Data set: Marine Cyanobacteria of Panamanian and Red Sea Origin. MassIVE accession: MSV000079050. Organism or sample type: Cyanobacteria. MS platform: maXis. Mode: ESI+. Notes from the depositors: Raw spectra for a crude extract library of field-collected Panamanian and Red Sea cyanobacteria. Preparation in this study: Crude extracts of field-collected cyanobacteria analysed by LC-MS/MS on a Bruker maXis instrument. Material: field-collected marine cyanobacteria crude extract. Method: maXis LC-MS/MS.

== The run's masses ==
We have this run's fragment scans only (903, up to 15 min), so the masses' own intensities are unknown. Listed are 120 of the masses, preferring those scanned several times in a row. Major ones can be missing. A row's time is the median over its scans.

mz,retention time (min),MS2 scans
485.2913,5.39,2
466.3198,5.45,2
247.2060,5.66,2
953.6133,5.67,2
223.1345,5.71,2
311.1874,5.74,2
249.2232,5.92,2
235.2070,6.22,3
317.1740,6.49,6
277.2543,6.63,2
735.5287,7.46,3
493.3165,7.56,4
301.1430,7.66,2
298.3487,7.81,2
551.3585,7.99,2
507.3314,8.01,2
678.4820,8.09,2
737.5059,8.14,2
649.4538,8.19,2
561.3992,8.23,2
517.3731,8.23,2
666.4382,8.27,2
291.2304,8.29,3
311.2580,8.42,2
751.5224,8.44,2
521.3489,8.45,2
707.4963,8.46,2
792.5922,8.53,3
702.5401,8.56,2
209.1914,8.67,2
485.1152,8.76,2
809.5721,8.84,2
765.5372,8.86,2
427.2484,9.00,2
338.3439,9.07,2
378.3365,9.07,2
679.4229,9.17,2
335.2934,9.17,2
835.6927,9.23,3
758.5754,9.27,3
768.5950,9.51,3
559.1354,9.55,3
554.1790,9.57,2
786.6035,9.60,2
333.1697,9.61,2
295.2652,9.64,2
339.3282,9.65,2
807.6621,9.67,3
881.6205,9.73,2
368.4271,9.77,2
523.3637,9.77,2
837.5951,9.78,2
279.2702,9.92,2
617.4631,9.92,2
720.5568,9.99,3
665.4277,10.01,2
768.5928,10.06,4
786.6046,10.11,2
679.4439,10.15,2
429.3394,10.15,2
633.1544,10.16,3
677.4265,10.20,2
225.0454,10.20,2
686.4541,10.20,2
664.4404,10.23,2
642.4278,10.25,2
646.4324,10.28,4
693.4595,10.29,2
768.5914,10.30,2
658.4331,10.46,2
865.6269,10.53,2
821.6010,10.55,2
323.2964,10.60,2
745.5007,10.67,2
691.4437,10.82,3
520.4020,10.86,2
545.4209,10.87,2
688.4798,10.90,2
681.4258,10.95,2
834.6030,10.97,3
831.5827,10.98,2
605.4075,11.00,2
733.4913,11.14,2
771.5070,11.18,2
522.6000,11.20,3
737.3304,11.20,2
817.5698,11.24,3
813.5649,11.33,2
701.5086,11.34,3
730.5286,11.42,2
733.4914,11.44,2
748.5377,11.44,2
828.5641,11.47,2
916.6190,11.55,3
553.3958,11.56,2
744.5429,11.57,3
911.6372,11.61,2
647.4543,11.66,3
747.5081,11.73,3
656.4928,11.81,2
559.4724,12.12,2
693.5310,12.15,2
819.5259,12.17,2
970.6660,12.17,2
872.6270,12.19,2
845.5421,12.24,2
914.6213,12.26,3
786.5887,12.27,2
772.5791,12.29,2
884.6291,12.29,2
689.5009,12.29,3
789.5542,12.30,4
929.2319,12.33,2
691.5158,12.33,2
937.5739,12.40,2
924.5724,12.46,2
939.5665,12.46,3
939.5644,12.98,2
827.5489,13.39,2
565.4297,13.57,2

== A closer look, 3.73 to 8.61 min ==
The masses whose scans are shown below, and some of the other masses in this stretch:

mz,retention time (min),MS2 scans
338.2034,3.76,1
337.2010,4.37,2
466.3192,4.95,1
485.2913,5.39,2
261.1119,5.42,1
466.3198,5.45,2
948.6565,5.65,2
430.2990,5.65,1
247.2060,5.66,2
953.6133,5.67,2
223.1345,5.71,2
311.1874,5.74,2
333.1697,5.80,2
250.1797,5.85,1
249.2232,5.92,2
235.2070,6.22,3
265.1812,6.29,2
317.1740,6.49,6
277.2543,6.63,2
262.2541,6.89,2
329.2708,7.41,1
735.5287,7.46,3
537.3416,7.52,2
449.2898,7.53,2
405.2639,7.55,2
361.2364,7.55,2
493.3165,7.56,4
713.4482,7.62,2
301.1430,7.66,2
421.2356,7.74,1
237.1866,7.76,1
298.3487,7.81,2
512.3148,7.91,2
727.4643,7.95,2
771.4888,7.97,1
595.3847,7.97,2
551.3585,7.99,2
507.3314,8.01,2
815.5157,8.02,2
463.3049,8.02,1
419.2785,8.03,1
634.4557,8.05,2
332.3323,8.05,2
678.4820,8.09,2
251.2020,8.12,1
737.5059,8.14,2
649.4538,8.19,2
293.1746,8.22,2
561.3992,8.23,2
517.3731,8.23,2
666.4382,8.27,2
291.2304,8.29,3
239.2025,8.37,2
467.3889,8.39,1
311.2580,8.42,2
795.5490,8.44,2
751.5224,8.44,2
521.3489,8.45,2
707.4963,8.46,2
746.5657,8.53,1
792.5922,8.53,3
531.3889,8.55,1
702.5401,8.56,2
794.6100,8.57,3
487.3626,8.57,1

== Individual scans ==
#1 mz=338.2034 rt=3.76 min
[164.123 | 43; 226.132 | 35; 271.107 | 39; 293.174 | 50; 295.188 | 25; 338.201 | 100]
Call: Ion formula probably C15H25N6O3+. What was isolated is the M+1 isotope of that ion.

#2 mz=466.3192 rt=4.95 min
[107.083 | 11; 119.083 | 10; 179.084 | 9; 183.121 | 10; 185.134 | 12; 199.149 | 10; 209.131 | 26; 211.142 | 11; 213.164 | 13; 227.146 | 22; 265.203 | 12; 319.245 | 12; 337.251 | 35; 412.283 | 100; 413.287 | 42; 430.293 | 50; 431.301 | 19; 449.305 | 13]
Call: [M+H]+ of C26H43NO6, probably glycocholic acid, CC(CCC(=O)NCC(=O)O)C1CCC2C3C(O)CC4CC(O)CCC4(C)C3CC(O)C12C. Class: Steroids and steroid derivatives.
Annotated peaks: 430.293: C26H40NO4+ loss of 2 H2O; 412.283: C26H38NO3+ loss of 3 H2O; 337.251: C24H33O+; 265.203: C13H29O5+; 213.164: C16H21+; 209.131: C16H17+; 199.149: C15H19+; 185.134: C14H17+; 179.084: C14H11+
Chance of each structure for C26H43NO6 [M+H]+: 0.86 glycocholic acid, CC(CCC(=O)NCC(=O)O)C1CCC2C3C(O)CC4CC(O)CCC4(C)C3CC(O)C12C; 0.14 other

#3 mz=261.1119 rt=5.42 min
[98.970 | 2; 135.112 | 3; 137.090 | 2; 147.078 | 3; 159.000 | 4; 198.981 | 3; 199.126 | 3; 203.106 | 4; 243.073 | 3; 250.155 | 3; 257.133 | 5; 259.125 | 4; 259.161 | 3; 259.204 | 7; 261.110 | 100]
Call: Ion formula probably C13H18NaO4+. This ion alone may not settle the call.

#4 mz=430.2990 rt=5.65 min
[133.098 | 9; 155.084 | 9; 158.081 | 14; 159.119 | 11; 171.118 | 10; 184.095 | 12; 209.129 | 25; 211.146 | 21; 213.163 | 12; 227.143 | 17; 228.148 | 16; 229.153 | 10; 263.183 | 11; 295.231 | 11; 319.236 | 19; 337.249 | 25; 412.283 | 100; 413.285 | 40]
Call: glycocholic acid, CC(CCC(=O)NCC(=O)O)C1CCC2C3C(O)CC4CC(O)CCC4(C)C3CC(O)C12C or a close isomer (C26H43NO6, [M+H-2H2O]+). Class: Steroids and steroid derivatives.
Annotated peaks: 412.283: C26H38NO3+ loss of H2O; 337.249: C24H33O+ loss of C2H7NO3; 227.143: C16H19O+; 213.163: C16H21+; 211.146: C16H19+; 184.095: C9H14NO3+; 171.118: C13H15+; 158.081: C7H12NO3+
Chance of each structure for C26H43NO6 [M+H-2H2O]+: 0.36 glycocholic acid, CC(CCC(=O)NCC(=O)O)C1CCC2C3C(O)CC4CC(O)CCC4(C)C3CC(O)C12C; 0.03 CC(CCC(=O)NCC(=O)O)C1CCC2C3(O)CCC4CC(O)CCC4(C)C3CC(O)C12C; 0.61 other

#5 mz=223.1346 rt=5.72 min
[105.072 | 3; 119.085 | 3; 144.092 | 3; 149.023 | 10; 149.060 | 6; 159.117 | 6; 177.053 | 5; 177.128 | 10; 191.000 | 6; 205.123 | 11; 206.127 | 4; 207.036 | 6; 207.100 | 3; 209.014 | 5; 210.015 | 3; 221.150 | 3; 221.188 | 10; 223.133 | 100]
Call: Ion formula probably C13H19O3+.

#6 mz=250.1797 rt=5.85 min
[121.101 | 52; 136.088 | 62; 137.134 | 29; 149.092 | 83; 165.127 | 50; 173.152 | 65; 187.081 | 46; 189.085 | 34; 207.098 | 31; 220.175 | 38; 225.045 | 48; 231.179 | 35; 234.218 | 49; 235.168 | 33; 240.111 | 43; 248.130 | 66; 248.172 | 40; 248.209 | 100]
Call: Ion formula probably C15H24NO2+.

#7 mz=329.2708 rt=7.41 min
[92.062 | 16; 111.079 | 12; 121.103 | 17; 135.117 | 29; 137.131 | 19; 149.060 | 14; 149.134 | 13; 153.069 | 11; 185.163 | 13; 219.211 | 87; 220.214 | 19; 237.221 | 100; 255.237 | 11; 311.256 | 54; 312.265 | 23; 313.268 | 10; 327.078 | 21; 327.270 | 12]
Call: Likely the lipid MG 16:1 (C19H36O4, [M+H]+).
Annotated peaks: 311.256: C19H35O3+ loss of H2O; 237.221: C16H29O+ loss of C3H8O3; 219.211: C16H27+; 149.134: C11H17+; 137.131: C10H17+; 135.117: C10H15+; 121.103: C9H13+; 111.079: C7H11O+

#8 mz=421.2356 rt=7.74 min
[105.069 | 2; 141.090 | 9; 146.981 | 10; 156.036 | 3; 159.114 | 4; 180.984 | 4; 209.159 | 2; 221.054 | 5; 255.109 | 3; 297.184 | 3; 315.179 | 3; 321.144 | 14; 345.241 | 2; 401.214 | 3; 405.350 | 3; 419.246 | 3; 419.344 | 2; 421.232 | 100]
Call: [M+Na]+ of C18H39O7P, probably Tri(butoxyethyl)phosphate, CCCCOCCOP(=O)(OCCOCCCC)OCCOCCCC. Class: Organic phosphoric acids and derivatives.
Annotated peaks: 421.232: C18H39NaO7P+ precursor; 321.144: C12H27NaO6P+; 297.184: C13H30O5P+; 146.981: C2H5NaO4P+
Chance of each structure for C18H39O7P [M+Na]+: 0.88 Tri(butoxyethyl)phosphate, CCCCOCCOP(=O)(OCCOCCCC)OCCOCCCC; 0.12 other

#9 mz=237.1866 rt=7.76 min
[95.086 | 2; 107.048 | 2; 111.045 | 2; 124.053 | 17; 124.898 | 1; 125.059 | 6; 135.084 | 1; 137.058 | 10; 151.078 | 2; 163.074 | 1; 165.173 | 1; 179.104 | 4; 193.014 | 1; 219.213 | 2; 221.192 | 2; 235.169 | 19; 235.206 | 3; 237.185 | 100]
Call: C15H25O2+; most likely C15H24O2 as [M+H]+. No structure assigned.
Annotated peaks: 237.185: C15H25O2+ precursor; 137.058: C8H9O2+; 125.059: C7H9O2+; 111.045: C6H7O2+; 107.048: C7H7O+; 95.086: C7H11+
Chance of each structure for C15H24O2 [M+H]+: 0.05 CCCCCCCCCc1cc(=O)cc(C)o1 (in silico); 0.05 4-methyl-6-nonylpyran-2-one, CCCCCCCCCc1cc(C)cc(=O)o1; 0.90 other

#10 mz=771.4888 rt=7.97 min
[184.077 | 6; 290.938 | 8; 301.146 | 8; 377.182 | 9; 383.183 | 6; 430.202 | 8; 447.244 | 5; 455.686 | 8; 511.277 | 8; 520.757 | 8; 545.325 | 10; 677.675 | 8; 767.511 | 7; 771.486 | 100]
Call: A weak lead: PS 34:5, C40H68NO10P, [M+NH4]+. This scan alone may not settle the call.
Annotated peaks: 771.486: C40H72N2O10P+ precursor; 184.077: C12H10NO+

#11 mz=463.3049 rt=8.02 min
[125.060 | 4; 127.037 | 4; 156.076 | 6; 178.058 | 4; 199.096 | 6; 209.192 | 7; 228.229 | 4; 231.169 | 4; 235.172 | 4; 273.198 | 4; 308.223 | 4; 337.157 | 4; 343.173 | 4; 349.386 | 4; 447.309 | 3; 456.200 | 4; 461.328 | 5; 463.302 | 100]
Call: Ion formula probably C27H43O6+. This scan alone may not settle the call.

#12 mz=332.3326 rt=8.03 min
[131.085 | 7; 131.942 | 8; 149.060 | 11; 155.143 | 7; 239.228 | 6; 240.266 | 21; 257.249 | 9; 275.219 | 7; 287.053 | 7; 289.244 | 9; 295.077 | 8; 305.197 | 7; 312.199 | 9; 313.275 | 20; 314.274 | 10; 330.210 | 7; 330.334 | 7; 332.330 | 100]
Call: Ion formula probably C23H42N+. This scan alone may not settle the call.

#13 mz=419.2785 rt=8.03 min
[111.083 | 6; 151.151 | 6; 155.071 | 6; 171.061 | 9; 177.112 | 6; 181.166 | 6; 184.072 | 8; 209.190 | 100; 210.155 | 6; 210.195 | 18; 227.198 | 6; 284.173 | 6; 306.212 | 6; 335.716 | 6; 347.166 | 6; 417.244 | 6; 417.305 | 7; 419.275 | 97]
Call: Ion formula probably C23H40NaO5+. This ion alone may not settle the call.
Annotated peaks: 419.275: C23H40NaO5+ precursor; 227.198: C14H27O2+; 171.061: C6H12NaO4+; 155.071: C8H11O3+

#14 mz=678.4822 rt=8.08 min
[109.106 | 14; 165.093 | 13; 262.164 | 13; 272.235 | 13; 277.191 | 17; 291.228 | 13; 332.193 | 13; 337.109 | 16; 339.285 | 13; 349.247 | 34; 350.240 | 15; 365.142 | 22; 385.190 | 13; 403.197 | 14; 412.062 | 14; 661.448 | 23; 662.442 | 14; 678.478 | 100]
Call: Ion formula probably C35H68NO11+. This scan alone may not settle the call.
Annotated peaks: 678.478: C35H68NO11+ precursor; 662.442: C34H64NO11+ loss of CH4; 661.448: C35H65O11+ loss of NH3; 262.164: C12H24NO5+; 165.093: C10H13O2+

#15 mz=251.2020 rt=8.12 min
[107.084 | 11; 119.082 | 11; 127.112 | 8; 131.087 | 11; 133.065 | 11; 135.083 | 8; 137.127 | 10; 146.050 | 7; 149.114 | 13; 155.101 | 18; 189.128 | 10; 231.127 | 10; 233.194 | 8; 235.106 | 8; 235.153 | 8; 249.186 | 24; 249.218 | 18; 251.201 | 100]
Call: Ion formula probably C16H27O2+.

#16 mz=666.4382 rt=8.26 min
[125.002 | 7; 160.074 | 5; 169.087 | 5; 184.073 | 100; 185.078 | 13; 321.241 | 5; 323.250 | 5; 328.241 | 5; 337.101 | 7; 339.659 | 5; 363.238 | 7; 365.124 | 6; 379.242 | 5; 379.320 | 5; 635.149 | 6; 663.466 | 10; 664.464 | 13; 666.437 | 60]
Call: Likely the lipid PC 25:1;O2 (C33H64NO10P, [M+H]+).
Annotated peaks: 666.437: C33H65NO10P+ precursor; 379.320: C24H43O3+; 363.238: C18H35O7+; 321.241: C20H33O3+; 184.073: C5H15NO4P+; 169.087: C9H13O3+; 160.074: C10H10NO+

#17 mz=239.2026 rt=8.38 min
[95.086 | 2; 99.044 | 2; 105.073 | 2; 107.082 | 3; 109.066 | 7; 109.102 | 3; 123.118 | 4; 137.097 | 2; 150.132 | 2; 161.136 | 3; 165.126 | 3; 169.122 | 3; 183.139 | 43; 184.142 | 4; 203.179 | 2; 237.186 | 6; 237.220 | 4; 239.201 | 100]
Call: C15H27O2+; most likely C15H26O2 as [M+H]+. No structure assigned.
Annotated peaks: 239.201: C15H27O2+ precursor; 203.179: C15H23+ loss of 2 H2O; 183.139: C11H19O2+ loss of C4H8; 169.122: C10H17O2+ loss of C5H10; 165.126: C11H17O+ loss of C4H10O; 137.097: C9H13O+; 123.118: C9H15+; 109.102: C8H13+; 109.066: C7H9O+; 99.044: C5H7O2+; 95.086: C7H11+
Chance of each structure for C15H26O2 [M+H]+: 0.11 2-hexyl-4-pentyl-2H-furan-5-one, CCCCCCC1C=C(CCCCC)C(=O)O1; 0.04 4-hexyl-2-pentyl-2H-furan-5-one, CCCCCCC1=CC(CCCCC)OC1=O; 0.85 other

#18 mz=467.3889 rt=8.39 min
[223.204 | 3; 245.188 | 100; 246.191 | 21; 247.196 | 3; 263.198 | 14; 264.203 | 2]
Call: Ion formula probably C30H52NaO2+.

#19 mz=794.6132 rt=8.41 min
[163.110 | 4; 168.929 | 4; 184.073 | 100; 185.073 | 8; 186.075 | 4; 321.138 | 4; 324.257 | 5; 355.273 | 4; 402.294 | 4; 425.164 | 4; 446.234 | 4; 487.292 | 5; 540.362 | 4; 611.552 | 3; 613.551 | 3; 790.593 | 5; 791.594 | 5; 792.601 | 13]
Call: C46H85NO7P+; most likely C46H84NO7P as [M+H]+. No structure assigned. Class: Glycerophospholipids.
Annotated peaks: 184.073: C5H15NO4P+

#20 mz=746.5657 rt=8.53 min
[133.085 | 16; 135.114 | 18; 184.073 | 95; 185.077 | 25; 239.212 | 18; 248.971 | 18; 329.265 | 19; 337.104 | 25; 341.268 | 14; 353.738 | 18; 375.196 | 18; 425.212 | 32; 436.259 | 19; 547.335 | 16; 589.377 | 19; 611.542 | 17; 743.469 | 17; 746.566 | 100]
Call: Ion formula probably C41H81NO8P+.
Annotated peaks: 746.566: C41H81NO8P+ precursor; 547.335: C28H52O8P+; 341.268: C20H37O4+; 329.265: C19H37O4+; 184.073: C5H15NO4P+

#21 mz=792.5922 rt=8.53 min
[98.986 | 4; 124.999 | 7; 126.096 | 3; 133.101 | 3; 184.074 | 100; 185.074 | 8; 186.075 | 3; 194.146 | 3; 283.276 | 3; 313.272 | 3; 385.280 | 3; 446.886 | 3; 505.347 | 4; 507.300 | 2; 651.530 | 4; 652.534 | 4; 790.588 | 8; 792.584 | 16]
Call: C46H83NO7P+; most likely C46H82NO7P as [M+H]+. No structure assigned. Class: Glycerophospholipids.
Annotated peaks: 792.584: C46H83NO7P+ precursor; 124.999: C2H6O4P+

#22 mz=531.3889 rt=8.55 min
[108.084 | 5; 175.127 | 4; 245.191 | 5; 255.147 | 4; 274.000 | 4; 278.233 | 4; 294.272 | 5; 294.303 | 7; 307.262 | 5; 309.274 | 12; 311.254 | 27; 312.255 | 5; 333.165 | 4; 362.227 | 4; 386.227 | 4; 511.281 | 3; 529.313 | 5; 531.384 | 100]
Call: C27H56NaO8+; most likely C27H56O8 as [M+Na]+. No structure assigned. This ion alone may not settle the call.
Annotated peaks: 531.384: C27H56NaO8+ precursor; 311.254: C17H36NaO3+; 309.274: C18H38NaO2+; 307.262: C18H36NaO2+; 255.147: C10H23O7+; 245.191: C17H25O+

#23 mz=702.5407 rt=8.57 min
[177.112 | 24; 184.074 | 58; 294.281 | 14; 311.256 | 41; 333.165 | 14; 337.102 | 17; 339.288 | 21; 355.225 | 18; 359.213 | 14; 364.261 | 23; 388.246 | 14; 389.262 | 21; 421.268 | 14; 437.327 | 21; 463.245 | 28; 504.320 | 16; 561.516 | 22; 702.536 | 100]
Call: Ion formula probably C39H77NO7P+.
Annotated peaks: 702.536: C39H77NO7P+ precursor; 421.268: C21H42O6P+; 388.246: C16H39NO7P+; 339.288: C21H39O3+; 311.256: C19H35O3+; 294.281: C19H36NO+

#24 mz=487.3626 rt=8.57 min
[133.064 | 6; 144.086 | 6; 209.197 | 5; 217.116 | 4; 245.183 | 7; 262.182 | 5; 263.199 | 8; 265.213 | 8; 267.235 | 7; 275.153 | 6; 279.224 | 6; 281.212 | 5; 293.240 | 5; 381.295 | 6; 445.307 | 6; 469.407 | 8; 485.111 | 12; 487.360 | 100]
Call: Ion formula probably C25H52NaO7+. This ion alone may not settle the call.

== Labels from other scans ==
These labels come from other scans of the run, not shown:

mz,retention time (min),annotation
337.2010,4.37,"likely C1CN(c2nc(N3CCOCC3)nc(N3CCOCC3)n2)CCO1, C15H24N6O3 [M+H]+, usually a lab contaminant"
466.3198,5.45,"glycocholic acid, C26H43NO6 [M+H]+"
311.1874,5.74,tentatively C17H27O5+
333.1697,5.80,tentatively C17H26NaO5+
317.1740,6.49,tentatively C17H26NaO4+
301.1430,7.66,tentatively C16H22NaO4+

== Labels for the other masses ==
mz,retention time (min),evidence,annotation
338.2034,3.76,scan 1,perhaps an isotope peak of C15H25N6O3+
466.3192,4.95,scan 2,"likely glycocholic acid, C26H43NO6 [M+H]+"
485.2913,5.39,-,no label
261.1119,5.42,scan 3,tentatively C13H18NaO4+
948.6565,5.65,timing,probably [2M+NH4]+ of the molecule that gives 430.2990 (glycocholic acid or an isomer)
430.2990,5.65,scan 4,"glycocholic acid or an isomer, C26H43NO6 [M+H-2H2O]+"
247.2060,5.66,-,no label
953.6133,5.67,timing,probably [2M+Na]+ of the molecule that gives 430.2990 (glycocholic acid or an isomer)
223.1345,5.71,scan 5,tentatively C13H19O3+
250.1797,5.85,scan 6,tentatively C15H24NO2+
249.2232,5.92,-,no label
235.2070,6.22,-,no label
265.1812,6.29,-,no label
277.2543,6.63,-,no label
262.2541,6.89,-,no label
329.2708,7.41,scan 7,"likely MG 16:1, C19H36O4 [M+H]+"
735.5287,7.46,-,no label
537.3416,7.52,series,"likely a PEG-type polymer or detergent, one of a series 44.026 Da apart in neutral mass"
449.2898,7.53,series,"likely a PEG-type polymer or detergent, one of a series 44.026 Da apart in neutral mass"
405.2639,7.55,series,"likely a PEG-type polymer or detergent, one of a series 44.026 Da apart in neutral mass"
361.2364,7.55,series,"likely a PEG-type polymer or detergent, one of a series 44.026 Da apart in neutral mass"
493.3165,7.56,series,"likely a PEG-type polymer or detergent, one of a series 44.026 Da apart in neutral mass"
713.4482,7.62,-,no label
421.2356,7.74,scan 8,"likely Tri(butoxyethyl)phosphate, C18H39O7P [M+Na]+, usually a lab contaminant"
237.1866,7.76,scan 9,probably C15H24O2 [M+H]+
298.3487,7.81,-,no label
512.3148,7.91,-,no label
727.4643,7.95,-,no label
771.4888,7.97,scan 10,"tentatively PS 34:5, C40H68NO10P [M+NH4]+"
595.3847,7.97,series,"likely a PEG-type polymer or detergent, one of a series 44.026 Da apart in neutral mass"
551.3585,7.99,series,"likely a PEG-type polymer or detergent, one of a series 44.026 Da apart in neutral mass"
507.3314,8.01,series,"likely a PEG-type polymer or detergent, one of a series 44.026 Da apart in neutral mass"
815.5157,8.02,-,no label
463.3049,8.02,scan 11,"tentatively C27H43O6+, in a PEG-type series, so probably a contaminant"
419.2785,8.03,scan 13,"tentatively C23H40NaO5+, in a PEG-type series, so probably a contaminant"
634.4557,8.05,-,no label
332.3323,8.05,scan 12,tentatively C23H42N+
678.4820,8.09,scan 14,tentatively C35H68NO11+
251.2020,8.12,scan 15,tentatively C16H27O2+
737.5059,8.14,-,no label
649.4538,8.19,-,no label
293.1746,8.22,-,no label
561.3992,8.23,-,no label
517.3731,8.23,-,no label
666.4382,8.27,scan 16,"likely PC 25:1;O2, C33H64NO10P [M+H]+"
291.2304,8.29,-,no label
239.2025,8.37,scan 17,probably C15H26O2 [M+H]+
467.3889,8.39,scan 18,tentatively C30H52NaO2+
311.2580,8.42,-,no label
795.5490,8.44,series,"likely a PEG-type polymer or detergent, one of a series 44.026 Da apart in neutral mass"
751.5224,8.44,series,"likely a PEG-type polymer or detergent, one of a series 44.026 Da apart in neutral mass"
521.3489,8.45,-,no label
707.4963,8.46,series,"likely a PEG-type polymer or detergent, one of a series 44.026 Da apart in neutral mass"
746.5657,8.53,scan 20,tentatively C41H81NO8P+
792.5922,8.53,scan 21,probably C46H82NO7P [M+H]+
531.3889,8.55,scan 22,"probably C27H56O8 [M+Na]+, in a PEG-type series, so probably a contaminant"
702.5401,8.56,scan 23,tentatively C39H77NO7P+
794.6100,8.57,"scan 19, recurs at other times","probably C46H84NO7P [M+H]+ (perhaps background, or a peak's tail)"
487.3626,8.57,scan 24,"tentatively C25H52NaO7+, in a PEG-type series, so probably a contaminant"

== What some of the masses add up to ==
- At 5.65 min, 3 masses probably come from one molecule, glycocholic acid or an isomer (C26H43NO6): 430.2990 [M+H-2H2O]+, 953.6133 [2M+Na]+ and 948.6565 [2M+NH4]+.